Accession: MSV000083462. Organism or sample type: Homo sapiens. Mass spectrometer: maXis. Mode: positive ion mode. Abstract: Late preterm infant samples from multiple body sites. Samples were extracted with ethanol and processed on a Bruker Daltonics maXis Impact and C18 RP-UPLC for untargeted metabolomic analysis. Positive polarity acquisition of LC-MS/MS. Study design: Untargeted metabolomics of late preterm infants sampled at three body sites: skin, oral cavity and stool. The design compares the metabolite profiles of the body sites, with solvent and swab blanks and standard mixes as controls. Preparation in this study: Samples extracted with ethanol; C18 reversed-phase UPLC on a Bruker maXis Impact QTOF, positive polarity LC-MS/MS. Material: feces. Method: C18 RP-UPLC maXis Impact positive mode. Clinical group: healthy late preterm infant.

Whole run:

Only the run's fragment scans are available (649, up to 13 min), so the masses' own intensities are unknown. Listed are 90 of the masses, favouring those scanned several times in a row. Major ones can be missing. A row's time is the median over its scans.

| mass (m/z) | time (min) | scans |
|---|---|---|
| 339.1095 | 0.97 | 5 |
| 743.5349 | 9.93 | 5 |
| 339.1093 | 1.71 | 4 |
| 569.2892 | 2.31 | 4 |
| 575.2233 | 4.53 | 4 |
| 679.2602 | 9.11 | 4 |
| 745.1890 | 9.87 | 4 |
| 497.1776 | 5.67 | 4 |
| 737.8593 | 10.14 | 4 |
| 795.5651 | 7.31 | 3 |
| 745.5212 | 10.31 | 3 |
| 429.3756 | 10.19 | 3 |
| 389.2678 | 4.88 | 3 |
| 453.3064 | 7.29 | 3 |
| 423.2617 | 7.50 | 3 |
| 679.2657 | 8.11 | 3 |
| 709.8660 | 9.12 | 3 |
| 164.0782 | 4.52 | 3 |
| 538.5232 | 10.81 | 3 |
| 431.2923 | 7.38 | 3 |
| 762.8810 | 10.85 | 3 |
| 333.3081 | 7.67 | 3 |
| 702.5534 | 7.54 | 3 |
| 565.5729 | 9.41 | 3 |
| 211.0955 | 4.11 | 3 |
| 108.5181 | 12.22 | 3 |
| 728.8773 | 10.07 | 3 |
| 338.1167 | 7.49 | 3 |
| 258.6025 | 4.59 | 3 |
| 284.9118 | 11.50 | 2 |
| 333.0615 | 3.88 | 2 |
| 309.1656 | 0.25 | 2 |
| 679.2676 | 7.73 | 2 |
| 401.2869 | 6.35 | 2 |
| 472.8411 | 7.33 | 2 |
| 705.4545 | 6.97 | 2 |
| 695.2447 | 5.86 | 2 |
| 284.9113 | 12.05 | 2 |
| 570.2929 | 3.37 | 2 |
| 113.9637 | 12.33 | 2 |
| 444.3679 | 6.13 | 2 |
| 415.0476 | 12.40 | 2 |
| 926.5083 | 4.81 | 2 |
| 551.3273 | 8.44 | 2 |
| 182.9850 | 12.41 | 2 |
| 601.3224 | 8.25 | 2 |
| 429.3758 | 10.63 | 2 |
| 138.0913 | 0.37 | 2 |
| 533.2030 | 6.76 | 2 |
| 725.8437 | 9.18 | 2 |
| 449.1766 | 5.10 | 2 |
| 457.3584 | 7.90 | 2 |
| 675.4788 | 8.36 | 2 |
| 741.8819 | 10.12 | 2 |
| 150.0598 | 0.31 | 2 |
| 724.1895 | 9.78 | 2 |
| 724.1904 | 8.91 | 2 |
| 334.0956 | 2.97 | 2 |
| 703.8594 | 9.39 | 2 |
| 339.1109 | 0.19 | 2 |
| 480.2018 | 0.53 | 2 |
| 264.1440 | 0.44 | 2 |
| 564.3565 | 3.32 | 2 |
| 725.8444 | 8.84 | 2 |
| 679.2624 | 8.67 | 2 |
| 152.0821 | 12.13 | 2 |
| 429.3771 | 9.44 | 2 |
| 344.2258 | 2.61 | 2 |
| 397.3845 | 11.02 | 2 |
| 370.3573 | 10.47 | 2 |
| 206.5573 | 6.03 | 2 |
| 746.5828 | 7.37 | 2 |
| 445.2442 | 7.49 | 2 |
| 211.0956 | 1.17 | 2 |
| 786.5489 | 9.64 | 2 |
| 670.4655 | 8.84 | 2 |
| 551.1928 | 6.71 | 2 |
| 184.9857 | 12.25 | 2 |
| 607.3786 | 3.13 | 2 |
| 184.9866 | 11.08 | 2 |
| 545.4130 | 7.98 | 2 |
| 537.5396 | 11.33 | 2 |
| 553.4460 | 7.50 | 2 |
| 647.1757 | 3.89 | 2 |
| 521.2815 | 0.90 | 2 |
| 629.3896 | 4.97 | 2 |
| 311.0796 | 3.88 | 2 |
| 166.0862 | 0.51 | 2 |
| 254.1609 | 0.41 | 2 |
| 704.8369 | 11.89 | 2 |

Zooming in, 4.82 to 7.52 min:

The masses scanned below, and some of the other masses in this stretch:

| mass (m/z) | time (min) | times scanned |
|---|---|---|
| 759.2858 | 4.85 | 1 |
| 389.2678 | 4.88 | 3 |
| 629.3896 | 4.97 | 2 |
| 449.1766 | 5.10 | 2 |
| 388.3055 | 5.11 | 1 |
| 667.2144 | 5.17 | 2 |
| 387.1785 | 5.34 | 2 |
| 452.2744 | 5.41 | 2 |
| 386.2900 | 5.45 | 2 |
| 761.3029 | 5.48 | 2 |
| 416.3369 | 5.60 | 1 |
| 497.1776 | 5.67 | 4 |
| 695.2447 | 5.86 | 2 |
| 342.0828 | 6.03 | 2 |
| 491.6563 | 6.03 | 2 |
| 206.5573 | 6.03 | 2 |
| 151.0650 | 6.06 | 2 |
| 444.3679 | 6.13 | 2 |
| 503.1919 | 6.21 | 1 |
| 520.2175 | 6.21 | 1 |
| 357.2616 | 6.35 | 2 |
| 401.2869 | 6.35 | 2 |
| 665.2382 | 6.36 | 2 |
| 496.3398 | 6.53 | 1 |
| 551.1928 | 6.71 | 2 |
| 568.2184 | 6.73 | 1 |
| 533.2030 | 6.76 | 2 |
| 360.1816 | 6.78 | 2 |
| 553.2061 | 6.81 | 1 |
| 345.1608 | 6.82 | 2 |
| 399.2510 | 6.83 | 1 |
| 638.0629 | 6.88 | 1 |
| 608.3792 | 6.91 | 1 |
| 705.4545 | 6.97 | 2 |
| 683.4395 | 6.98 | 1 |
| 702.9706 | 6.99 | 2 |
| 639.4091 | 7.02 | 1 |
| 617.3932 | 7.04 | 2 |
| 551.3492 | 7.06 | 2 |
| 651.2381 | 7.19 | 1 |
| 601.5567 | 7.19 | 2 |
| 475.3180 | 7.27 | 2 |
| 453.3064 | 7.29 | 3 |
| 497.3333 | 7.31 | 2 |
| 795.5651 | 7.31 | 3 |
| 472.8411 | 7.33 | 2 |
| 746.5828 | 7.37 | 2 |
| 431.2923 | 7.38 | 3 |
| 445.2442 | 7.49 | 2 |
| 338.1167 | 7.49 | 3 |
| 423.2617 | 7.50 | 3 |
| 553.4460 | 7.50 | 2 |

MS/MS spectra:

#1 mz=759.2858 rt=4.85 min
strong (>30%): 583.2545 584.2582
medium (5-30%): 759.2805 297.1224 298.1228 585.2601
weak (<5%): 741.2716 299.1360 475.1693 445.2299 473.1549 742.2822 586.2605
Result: Likely formula C39H42N4O12 ([M+H]+, ion C39H43N4O12+).
Assigned peaks:
  297.1224 = C17H17N2O3+
  583.2545 = C33H35N4O6+ (loss of C6H8O6)
  741.2716 = C39H41N4O11+ (loss of H2O)
  759.2805 = precursor

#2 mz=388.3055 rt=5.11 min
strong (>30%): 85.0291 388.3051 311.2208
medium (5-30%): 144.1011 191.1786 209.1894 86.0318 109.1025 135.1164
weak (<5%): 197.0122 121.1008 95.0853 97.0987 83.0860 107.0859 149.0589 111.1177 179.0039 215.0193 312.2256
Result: CAR 14:0;O, C21H41NO5, [M+H]+; acylcarnitine by its class-specific fragments.
Assigned peaks:
  85.0291 = C4H5O2+
  95.0853 = C7H11+
  109.1025 = C8H13+
  121.1008 = C9H13+
  135.1164 = C10H15+
  144.1011 = C7H14NO2+
  191.1786 = C14H23+
  209.1894 = C14H25O+ (loss of C7H17NO4)
  311.2208 = C18H31O4+
  388.3051 = precursor

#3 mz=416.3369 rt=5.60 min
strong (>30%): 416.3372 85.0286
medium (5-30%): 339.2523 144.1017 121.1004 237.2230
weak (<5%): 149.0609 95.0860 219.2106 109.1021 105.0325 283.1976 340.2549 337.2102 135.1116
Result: acylcarnitine; CAR 16:0;O; C23H45NO5; [M+H]+.
Assigned peaks:
  85.0286 = C4H5O2+
  95.0860 = C7H11+
  105.0325 = C7H5O+
  109.1021 = C8H13+
  121.1004 = C9H13+
  144.1017 = C7H14NO2+
  149.0609 = C9H9O2+
  219.2106 = C16H27+
  237.2230 = C16H29O+ (loss of C7H17NO4)
  339.2523 = C20H35O4+
  416.3372 = precursor

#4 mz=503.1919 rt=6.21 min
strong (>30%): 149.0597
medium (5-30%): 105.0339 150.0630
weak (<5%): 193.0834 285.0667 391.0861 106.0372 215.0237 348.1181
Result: Likely formula C26H30O10 ([M+H]+, ion C26H31O10+).
Assigned peaks:
  105.0339 = C7H5O+
  149.0597 = C9H9O2+
Candidates for C26H30O10 [M+H]+, with the chance of each:
  0.22 O=C(CCC(=O)OCCOCCOC(=O)c1ccccc1)OCCOCCOC(=O)c1ccccc1 (in silico)
  0.78 none of these

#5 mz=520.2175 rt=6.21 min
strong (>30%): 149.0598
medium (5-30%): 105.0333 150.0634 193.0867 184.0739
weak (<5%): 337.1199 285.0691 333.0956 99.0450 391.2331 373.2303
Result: Elutes with scan 4, and together they fit one molecule, C26H30O10, as [M+H]+ there and [M+NH4]+ here. The ion is then C26H34NO10+.
Assigned peaks:
  105.0333 = C7H5O+
  149.0598 = C9H9O2+
  193.0867 = C11H13O3+
Candidates for C26H30O10 [M+NH4]+, with the chance of each:
  0.23 O=C(CCC(=O)OCCOCCOC(=O)c1ccccc1)OCCOCCOC(=O)c1ccccc1 (in silico)
  0.77 none of these

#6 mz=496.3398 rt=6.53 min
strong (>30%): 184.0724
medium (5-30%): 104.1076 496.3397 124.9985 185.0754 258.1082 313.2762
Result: LPC 16:0, C24H50NO7P, [M+H]+; lysophosphatidylcholine by its class-specific fragments. Branching and the place of the chain on the backbone are not determined.
Assigned peaks:
  104.1076 = C5H14NO+
  124.9985 = C2H6O4P+
  184.0724 = C5H15NO4P+
  258.1082 = C8H21NO6P+
  496.3397 = precursor

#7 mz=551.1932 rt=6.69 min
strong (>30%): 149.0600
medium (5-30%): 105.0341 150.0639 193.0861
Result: Composition C30H31O10+; not identified further. Class: Benzene and substituted derivatives.
Assigned peaks:
  105.0341 = C7H5O+
  149.0600 = C9H9O2+
  193.0861 = C11H13O3+

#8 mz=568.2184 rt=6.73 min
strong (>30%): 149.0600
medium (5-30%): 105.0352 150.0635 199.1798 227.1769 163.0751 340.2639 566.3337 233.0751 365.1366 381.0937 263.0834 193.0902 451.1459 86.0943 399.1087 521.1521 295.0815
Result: Likely formula C30H30O10 ([M+NH4]+, ion C30H34NO10+). This scan alone may not settle the call.
Assigned peaks:
  149.0600 = C9H9O2+
  163.0751 = C10H11O2+
  227.1769 = C17H23+
  263.0834 = C21H11+
  295.0815 = C14H15O7+
  365.1366 = C22H21O5+
  381.0937 = C21H17O7+ (loss of C9H17NO3)
  399.1087 = C21H19O8+ (loss of C9H15NO2)
Candidates for C30H30O10 [M+NH4]+, with the chance of each:
  0.14 O=C(OCCOCCOC(=O)c1ccccc1C(=O)OCCOCCOC(=O)c1ccccc1)c1ccccc1 (in silico)
  0.05 O=C(OCCOCCOC(=O)c1ccc(C(=O)OCCOCCOC(=O)c2ccccc2)cc1)c1ccccc1 (in silico)
  0.81 none of these

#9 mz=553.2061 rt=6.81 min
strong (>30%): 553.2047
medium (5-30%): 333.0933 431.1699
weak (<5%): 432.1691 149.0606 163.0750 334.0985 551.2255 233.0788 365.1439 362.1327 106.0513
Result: Likely formula C28H34O10 ([M+Na]+, ion C28H34NaO10+).
Assigned peaks:
  149.0606 = C9H9O2+
  163.0750 = C10H11O2+
  553.2047 = precursor
Candidates for C28H34O10 [M+Na]+, with the chance of each:
  0.07 bis[2-(2-benzoyloxyethoxy)ethyl] hexanedioate, O=C(CCCCC(=O)OCCOCCOC(=O)c1ccccc1)OCCOCCOC(=O)c1ccccc1
  0.04 O=C(CCC(=O)OCCOCCOC(=O)c1ccccc1)OCCCOCCCOC(=O)c1ccccc1 (in silico)
  0.89 none of these

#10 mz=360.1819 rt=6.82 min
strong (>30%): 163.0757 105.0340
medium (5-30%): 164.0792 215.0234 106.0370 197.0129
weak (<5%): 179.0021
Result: [M+NH4]+ of C20H22O5; best candidate, uncertain: Di(propylene glycol) dibenzoate, CC(COCC(C)OC(=O)c1ccccc1)OC(=O)c1ccccc1.
Assigned peaks:
  105.0340 = C7H5O+
  163.0757 = C10H11O2+ (loss of C10H15NO3)
Candidates for C20H22O5 [M+NH4]+, with the chance of each:
  0.62 Di(propylene glycol) dibenzoate, CC(COCC(C)OC(=O)c1ccccc1)OC(=O)c1ccccc1
  0.14 2-(2-benzoyloxypropoxy)propyl benzoate, CC(COC(=O)c1ccccc1)OCC(C)OC(=O)c1ccccc1
  0.06 2-(1-benzoyloxypropan-2-yloxy)propyl benzoate, CC(COC(=O)c1ccccc1)OC(C)COC(=O)c1ccccc1
  0.04 3-(3-benzoyloxypropoxy)propyl benzoate, O=C(OCCCOCCCOC(=O)c1ccccc1)c1ccccc1
  0.14 none of these

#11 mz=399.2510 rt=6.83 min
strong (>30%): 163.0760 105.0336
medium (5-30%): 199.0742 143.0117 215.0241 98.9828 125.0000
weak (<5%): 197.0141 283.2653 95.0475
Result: [M+H]+ of C18H39O7P; best candidate, uncertain: Tri(butoxyethyl)phosphate, CCCCOCCOP(=O)(OCCOCCCC)OCCOCCCC. Class: Organic phosphoric acids and derivatives. This scan alone may not settle the call.
Assigned peaks:
  98.9828 = H4O4P+
  105.0336 = C7H5O+
  125.0000 = C2H6O4P+
  163.0760 = C10H11O2+
Candidates for C18H39O7P [M+H]+, with the chance of each:
  0.75 Tri(butoxyethyl)phosphate, CCCCOCCOP(=O)(OCCOCCCC)OCCOCCCC
  0.03 tris[1-(2-methylpropoxy)ethyl] phosphate, CC(C)COC(C)OP(=O)(OC(C)OCC(C)C)OC(C)OCC(C)C
  0.03 tris[2-(2-methylpropoxy)ethyl] phosphate, CC(C)COCCOP(=O)(OCCOCC(C)C)OCCOCC(C)C
  0.19 none of these

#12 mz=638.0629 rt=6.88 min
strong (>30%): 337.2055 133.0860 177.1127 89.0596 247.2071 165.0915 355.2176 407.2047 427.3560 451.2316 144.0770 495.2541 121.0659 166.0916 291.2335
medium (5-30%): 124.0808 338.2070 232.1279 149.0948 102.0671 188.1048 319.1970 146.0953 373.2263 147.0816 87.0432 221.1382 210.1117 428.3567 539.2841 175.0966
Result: By mass alone: 89.0596 C4H9O2+, 87.0432 C4H7O2+. Commonly read as 89.0596 (polyethylene glycol unit), though other structures fit.

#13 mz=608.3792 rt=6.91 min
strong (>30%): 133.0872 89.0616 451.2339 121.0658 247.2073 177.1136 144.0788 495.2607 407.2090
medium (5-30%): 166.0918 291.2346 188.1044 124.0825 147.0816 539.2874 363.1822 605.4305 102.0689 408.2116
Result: Ion formula probably C26H58NO14+. This scan alone may not settle the call.

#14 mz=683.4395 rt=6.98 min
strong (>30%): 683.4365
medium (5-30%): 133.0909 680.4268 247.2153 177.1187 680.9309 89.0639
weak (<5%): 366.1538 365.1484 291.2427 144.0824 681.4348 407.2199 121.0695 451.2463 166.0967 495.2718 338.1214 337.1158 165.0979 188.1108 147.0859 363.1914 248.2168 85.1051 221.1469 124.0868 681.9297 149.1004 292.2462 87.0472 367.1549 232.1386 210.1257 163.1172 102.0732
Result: Ion formula probably C35H64NaO11+. This scan alone may not settle the call.

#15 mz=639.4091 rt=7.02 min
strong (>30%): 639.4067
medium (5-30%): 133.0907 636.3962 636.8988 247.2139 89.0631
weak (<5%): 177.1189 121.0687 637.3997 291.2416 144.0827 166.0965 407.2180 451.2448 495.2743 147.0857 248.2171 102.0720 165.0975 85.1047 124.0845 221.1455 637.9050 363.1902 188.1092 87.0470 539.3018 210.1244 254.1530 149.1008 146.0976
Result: Ion formula probably C33H60NaO10+. This scan alone may not settle the call.

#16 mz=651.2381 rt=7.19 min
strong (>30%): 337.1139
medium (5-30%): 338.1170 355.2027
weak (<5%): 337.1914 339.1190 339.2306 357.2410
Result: Ion formula probably C34H36N4NaO8+.

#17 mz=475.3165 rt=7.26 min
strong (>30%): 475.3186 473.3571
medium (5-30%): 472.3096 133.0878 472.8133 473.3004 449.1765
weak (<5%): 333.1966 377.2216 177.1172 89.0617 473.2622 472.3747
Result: Ion formula probably C27H43N2O5+. This spectrum alone may not be enough to confirm it.

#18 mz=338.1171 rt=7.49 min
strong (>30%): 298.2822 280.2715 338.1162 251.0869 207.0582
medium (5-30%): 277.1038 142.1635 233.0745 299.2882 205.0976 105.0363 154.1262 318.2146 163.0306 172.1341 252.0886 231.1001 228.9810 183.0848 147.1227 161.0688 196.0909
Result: By mass alone: 172.1341 C9H18NO2+, 147.1227 C5H15N4O+.

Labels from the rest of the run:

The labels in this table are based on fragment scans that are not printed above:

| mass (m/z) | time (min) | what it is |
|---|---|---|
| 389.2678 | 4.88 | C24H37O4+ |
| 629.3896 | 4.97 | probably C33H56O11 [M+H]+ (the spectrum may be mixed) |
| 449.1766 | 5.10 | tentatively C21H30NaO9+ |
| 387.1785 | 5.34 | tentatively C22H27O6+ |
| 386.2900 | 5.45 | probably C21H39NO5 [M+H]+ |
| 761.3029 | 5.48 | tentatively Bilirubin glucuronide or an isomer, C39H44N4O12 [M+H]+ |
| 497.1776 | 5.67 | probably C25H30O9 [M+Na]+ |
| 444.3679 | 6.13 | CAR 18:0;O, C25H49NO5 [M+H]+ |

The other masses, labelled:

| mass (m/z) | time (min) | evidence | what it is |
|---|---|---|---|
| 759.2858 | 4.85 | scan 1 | probably C39H42N4O12 [M+H]+ |
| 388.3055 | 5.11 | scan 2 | CAR 14:0;O, C21H41NO5 [M+H]+ |
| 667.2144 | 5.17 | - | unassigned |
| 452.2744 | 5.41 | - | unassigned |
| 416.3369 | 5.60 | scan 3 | CAR 16:0;O, C23H45NO5 [M+H]+ |
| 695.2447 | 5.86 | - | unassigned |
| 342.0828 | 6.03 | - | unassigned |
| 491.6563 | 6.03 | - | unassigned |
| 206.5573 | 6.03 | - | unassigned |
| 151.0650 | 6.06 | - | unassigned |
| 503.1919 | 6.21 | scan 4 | probably C26H30O10 [M+H]+ |
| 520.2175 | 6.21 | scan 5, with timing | probably [M+NH4]+ of the molecule that gives 503.1919 (C26H30O10) |
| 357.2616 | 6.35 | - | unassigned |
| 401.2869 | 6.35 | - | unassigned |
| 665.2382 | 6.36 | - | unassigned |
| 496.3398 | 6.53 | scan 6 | LPC 16:0, C24H50NO7P [M+H]+ |
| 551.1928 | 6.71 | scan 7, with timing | probably [M+H]+ of the molecule that gives 568.2184 (C30H30O10) |
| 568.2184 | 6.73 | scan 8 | probably C30H30O10 [M+NH4]+ |
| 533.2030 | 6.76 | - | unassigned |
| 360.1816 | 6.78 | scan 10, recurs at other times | tentatively Di(propylene glycol) dibenzoate, C20H22O5 [M+NH4]+, usually a lab contaminant (perhaps background, or a peak's tail) |
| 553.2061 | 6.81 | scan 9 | probably C28H34O10 [M+Na]+ |
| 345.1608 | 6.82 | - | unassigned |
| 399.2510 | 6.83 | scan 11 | tentatively Tri(butoxyethyl)phosphate, C18H39O7P [M+H]+, usually a lab contaminant |
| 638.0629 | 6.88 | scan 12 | unassigned |
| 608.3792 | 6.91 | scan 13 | tentatively C26H58NO14+ |
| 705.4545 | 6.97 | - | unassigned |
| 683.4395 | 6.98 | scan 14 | tentatively C35H64NaO11+ |
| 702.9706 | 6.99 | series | likely a PEG-type polymer or detergent, in a series 44.026 Da apart in neutral mass |
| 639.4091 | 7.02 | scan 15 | tentatively C33H60NaO10+ |
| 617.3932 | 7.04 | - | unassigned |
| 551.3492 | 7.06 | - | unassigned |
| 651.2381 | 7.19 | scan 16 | tentatively C34H36N4NaO8+ |
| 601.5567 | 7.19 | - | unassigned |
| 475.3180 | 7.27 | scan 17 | tentatively C27H43N2O5+ |
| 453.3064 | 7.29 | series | likely a PEG-type polymer or detergent, in a series 44.026 Da apart in neutral mass |
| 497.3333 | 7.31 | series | likely a PEG-type polymer or detergent, in a series 44.026 Da apart in neutral mass |
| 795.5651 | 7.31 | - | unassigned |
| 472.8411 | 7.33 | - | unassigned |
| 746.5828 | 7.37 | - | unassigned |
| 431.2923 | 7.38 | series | likely a PEG-type polymer or detergent, in a series 44.026 Da apart in neutral mass |
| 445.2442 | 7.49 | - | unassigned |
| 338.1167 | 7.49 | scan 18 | unassigned |
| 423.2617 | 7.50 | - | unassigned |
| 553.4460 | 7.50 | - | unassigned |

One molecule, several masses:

- At 6.21 min, 2 masses probably come from one molecule, C26H30O10: 503.1919 [M+H]+ and 520.2175 [M+NH4]+.
- At 6.73 min, 2 masses probably come from one molecule, C30H30O10: 568.2184 [M+NH4]+ and 551.1928 [M+H]+.